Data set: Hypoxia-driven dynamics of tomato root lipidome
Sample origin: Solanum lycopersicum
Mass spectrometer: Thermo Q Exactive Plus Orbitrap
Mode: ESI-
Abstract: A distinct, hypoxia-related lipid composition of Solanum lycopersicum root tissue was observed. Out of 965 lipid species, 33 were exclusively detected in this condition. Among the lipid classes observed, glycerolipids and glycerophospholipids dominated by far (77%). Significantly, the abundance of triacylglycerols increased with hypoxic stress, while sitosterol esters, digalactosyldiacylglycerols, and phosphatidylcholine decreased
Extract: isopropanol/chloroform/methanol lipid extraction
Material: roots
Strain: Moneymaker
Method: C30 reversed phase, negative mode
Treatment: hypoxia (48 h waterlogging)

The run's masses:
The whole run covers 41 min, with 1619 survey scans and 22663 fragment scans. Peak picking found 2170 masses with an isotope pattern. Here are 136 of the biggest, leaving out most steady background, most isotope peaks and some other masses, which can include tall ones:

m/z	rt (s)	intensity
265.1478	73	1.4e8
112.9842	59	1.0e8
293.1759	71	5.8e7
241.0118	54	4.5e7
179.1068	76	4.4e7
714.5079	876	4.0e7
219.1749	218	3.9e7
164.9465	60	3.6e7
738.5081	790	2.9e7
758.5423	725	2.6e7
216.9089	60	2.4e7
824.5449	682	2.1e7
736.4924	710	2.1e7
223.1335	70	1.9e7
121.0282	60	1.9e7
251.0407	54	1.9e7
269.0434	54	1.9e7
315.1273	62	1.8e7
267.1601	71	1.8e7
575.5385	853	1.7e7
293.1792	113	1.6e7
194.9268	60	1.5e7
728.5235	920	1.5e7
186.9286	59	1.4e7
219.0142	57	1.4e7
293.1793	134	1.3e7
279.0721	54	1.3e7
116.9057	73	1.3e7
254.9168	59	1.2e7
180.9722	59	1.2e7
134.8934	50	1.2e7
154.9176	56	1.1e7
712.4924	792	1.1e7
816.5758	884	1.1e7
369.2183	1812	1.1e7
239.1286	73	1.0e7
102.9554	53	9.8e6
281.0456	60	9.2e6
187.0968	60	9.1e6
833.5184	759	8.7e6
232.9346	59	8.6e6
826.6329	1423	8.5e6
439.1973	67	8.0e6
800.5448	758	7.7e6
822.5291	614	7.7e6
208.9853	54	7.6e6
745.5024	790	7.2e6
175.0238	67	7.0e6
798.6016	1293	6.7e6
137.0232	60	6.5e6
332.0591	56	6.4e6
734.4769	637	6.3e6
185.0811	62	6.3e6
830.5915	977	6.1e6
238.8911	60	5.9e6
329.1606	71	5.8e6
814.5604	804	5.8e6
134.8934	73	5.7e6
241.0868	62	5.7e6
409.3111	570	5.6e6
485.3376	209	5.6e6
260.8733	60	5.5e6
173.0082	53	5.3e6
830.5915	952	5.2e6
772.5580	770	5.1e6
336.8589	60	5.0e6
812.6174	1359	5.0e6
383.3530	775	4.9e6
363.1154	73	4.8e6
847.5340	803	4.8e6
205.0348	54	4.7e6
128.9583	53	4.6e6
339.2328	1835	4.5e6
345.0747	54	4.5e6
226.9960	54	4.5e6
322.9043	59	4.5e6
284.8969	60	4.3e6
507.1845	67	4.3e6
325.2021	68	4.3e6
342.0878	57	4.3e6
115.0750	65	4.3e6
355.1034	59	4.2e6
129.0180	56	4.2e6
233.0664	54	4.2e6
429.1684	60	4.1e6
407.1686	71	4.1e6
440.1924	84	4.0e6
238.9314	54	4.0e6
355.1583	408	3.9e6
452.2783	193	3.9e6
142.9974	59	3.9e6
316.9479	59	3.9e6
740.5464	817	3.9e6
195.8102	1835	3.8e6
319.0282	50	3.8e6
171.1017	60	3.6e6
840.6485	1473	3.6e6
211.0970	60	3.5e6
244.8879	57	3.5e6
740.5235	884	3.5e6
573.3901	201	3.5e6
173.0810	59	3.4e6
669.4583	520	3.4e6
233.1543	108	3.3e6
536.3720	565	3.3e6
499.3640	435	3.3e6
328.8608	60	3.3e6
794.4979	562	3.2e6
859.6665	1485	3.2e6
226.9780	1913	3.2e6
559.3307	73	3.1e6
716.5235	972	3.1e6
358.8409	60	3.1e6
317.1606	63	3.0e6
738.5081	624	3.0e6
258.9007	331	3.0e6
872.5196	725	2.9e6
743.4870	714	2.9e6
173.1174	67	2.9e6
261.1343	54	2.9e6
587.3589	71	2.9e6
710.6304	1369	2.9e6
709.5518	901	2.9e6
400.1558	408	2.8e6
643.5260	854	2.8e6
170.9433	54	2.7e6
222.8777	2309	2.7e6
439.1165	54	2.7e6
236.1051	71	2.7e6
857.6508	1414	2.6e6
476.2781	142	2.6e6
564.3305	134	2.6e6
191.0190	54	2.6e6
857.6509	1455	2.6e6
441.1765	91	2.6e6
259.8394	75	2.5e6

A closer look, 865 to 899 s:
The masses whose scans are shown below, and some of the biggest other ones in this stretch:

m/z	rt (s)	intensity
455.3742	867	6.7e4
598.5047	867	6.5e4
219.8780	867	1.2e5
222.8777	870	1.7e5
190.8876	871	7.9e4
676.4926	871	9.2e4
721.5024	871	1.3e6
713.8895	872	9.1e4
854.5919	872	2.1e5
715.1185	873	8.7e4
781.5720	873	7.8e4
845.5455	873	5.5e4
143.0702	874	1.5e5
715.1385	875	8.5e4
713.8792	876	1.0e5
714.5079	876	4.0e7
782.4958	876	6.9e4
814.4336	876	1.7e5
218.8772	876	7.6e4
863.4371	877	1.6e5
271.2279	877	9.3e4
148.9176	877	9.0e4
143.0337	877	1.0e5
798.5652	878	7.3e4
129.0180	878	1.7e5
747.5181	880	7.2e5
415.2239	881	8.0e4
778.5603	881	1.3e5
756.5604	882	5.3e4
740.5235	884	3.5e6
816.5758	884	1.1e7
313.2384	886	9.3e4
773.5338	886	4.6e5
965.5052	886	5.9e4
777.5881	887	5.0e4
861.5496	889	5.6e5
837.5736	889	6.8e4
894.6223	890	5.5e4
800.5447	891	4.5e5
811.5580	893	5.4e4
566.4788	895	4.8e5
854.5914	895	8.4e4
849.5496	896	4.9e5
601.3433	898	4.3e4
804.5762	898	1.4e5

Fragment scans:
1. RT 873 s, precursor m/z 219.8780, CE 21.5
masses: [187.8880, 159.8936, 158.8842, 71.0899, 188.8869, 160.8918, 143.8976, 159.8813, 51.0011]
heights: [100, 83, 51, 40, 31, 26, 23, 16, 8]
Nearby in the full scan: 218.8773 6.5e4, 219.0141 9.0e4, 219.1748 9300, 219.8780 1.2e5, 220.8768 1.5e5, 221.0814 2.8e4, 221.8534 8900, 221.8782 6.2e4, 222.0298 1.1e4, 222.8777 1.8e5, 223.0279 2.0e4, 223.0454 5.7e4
Likely inorganic or metal-containing ion.

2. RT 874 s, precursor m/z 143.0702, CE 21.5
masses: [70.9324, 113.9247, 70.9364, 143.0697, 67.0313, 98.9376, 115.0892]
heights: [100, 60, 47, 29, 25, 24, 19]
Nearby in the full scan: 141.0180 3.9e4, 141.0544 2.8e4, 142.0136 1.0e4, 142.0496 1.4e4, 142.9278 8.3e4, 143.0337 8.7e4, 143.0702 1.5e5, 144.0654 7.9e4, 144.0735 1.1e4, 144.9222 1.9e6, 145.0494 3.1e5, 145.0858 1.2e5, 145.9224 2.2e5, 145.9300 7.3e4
Likely inorganic or metal-containing ion. A better scan would help confirm this. The spectrum may be mixed.

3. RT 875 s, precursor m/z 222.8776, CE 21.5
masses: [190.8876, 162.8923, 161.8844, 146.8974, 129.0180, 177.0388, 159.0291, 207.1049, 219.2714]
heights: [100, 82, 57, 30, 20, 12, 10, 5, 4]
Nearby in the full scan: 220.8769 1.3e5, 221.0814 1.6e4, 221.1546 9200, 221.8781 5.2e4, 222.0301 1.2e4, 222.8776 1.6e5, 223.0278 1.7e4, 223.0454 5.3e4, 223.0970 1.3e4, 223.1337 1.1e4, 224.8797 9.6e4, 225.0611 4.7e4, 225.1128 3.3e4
Likely inorganic or metal-containing ion.

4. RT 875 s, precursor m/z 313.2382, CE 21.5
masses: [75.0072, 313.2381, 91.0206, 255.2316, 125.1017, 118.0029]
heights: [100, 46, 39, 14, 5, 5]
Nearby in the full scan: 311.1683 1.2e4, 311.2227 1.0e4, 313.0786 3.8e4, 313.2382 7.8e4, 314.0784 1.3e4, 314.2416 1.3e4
Ion C18H33O4-, likely [M-H]- of C18H34O4; structure open. Much of the strong signal is not assigned to this ion.

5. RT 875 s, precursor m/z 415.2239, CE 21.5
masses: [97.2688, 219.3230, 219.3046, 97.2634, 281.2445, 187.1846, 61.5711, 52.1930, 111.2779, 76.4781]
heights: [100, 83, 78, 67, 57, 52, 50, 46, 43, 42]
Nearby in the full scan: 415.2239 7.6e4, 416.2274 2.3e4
Best ion formula, uncertain: C23H31N2O5-. Another ion of the same compound would help confirm this. Much of the strong signal is not assigned to this ion.

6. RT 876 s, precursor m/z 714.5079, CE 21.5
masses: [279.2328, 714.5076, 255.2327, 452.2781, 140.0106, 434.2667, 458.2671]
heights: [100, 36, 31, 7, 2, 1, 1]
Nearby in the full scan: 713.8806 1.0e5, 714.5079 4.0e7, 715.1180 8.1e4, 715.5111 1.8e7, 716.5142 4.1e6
Peaks explained: 452.2781 C21H43NO7P-, 279.2328 C18H31O2-, 255.2327 C16H31O2-. [M-H]- of PE 16:0_18:2, C39H74NO8P (rule-based lipid annotation). Double-bond positions are not determined.

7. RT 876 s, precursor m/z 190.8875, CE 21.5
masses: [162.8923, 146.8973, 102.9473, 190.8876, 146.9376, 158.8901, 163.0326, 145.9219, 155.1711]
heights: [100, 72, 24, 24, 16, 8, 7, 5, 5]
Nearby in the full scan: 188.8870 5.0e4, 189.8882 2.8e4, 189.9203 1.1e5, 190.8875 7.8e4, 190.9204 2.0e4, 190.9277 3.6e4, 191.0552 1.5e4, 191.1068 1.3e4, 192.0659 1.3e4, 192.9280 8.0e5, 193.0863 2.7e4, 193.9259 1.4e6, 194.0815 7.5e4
Likely inorganic or metal-containing ion. The spectrum may be mixed.

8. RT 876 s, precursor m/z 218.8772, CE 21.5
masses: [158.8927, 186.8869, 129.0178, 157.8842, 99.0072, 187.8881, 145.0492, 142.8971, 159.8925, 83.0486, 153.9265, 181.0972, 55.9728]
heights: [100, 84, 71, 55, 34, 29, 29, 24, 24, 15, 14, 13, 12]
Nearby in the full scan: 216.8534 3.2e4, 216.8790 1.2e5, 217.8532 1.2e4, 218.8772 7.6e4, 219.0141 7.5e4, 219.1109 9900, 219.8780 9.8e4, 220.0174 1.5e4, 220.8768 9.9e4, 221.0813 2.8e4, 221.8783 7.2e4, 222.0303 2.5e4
Likely inorganic or metal-containing ion. The spectrum may be mixed.

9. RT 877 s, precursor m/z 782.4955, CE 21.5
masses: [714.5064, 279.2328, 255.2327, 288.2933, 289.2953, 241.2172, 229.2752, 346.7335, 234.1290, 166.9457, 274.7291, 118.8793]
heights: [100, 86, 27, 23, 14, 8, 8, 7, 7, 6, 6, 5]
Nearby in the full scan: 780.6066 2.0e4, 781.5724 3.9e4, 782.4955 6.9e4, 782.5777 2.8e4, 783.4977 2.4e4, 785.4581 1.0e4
Elutes with scan 6, and the two masses fit one molecule, C39H74NO8P, as [M-H]- there and [M-H+HCOONa]- here. Probably PE 34:2, C39H74NO8P, as [M-H+HCOONa]-. Another ion of the same compound would help confirm this.

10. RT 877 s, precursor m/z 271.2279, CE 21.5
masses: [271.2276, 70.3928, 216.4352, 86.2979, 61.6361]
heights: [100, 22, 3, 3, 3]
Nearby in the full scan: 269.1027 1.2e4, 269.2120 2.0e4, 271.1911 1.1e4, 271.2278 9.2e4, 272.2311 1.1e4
Best ion formula, uncertain: C16H31O3-. A better scan would help confirm this.

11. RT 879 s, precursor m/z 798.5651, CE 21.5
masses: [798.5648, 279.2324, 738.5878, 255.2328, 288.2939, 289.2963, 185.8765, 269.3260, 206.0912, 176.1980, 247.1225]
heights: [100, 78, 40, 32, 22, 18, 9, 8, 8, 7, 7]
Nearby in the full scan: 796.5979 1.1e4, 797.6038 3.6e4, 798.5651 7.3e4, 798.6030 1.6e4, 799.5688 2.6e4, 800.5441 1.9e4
Best ion formula, uncertain: C44H81NO9P-. Another ion of the same compound would help confirm this.

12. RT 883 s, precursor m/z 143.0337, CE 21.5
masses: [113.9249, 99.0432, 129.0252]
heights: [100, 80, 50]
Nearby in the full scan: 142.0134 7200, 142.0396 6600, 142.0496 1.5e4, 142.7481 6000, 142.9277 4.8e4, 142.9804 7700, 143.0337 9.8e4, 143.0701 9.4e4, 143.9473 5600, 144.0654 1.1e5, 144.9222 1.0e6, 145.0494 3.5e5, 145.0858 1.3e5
Likely inorganic or metal-containing ion. A better scan would help confirm this. The spectrum may be mixed.

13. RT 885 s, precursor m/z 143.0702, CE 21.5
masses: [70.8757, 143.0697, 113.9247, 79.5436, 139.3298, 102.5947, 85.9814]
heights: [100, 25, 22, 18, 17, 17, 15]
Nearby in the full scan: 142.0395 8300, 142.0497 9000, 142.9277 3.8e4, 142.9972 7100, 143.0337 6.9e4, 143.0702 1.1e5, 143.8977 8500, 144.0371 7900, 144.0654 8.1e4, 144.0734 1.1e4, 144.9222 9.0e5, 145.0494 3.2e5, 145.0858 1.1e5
Likely inorganic or metal-containing ion. A better scan would help confirm this. The spectrum may be mixed.

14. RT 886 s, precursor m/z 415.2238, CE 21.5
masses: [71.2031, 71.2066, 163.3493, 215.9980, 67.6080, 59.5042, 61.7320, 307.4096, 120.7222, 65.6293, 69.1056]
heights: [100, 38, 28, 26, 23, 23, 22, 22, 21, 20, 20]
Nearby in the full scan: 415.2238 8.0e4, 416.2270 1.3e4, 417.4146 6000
Best ion formula, uncertain: C23H31N2O5-. Another ion of the same compound would help confirm this. Much of the strong signal is not assigned to this ion.

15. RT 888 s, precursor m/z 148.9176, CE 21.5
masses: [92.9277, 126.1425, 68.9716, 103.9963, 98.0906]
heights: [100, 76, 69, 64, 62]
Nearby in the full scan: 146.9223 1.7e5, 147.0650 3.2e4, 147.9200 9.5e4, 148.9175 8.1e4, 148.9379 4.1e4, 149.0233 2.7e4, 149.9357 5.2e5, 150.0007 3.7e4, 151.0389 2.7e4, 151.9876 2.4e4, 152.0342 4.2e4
Likely inorganic or metal-containing ion. A better scan would help confirm this.

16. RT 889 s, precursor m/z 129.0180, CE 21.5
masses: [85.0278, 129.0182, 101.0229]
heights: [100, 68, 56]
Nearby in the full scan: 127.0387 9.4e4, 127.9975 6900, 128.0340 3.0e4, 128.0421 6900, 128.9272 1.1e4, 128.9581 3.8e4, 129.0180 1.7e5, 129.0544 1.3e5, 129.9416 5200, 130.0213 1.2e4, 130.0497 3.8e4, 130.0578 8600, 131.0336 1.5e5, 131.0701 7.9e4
Mass differences fit CO to 101.0229, CO2 to 85.0278. Best ion formula, uncertain: C5H5O4-. The spectrum may be mixed.

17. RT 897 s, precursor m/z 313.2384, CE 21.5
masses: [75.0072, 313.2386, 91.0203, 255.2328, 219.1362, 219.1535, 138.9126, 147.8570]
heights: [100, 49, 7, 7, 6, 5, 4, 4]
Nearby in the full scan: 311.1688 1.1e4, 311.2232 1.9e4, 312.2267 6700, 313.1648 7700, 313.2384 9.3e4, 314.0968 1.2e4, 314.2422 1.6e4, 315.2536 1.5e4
Ion C18H33O4-, likely [M-H]- of C18H34O4; structure open. Much of the strong signal is not assigned to this ion.

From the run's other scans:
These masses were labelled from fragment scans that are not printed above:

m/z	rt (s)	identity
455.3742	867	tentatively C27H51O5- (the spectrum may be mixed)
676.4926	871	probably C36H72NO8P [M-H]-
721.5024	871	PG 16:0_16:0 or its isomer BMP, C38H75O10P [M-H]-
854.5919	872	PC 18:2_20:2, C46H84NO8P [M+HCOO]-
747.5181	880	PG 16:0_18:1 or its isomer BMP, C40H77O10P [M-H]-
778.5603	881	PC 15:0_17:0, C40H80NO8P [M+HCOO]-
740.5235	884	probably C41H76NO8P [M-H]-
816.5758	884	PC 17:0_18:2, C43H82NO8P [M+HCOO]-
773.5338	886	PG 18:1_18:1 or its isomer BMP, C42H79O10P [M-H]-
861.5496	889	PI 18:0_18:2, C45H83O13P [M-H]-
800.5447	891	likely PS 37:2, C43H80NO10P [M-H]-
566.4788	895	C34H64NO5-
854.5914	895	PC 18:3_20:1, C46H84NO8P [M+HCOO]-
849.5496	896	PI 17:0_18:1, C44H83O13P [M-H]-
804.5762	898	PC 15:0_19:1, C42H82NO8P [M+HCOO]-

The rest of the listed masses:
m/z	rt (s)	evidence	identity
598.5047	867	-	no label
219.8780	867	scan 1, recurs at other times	probably an inorganic or metal-containing ion (perhaps background, or a peak's tail)
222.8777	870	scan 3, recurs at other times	probably an inorganic or metal-containing ion (perhaps background, or a peak's tail)
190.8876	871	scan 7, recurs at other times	probably an inorganic or metal-containing ion (perhaps background, or a peak's tail)
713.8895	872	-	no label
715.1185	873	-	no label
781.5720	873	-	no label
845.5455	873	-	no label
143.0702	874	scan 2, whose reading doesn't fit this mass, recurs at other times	no label (perhaps background, or a peak's tail)
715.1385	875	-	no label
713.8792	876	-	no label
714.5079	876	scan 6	PE 16:0_18:2, C39H74NO8P [M-H]-
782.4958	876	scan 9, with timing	probably [M-H+HCOONa]- of the molecule that gives 714.5079 (PE 16:0_18:2)
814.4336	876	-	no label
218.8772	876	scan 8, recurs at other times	probably an inorganic or metal-containing ion (perhaps background, or a peak's tail)
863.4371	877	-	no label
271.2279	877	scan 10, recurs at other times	tentatively C16H31O3- (perhaps background, or a peak's tail)
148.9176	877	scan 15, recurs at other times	probably an inorganic or metal-containing ion (perhaps background, or a peak's tail)
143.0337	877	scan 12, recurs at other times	probably an inorganic or metal-containing ion (perhaps background, or a peak's tail)
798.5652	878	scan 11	tentatively C44H81NO9P-
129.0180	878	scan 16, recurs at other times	tentatively C5H5O4- (the spectrum may be mixed) (perhaps background, or a peak's tail)
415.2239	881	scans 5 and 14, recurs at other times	tentatively C23H31N2O5- (the spectrum may be mixed) (perhaps background, or a peak's tail)
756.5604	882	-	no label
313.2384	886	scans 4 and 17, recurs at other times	probably C18H34O4 [M-H]- (the spectrum may be mixed) (perhaps background, or a peak's tail)
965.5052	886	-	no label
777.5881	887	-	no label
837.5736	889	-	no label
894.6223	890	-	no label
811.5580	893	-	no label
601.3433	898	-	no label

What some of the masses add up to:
- At 876 s, 2 masses probably come from one molecule, PE 16:0_18:2 (C39H74NO8P): 714.5079 [M-H]- and 782.4958 [M-H+HCOONa]-.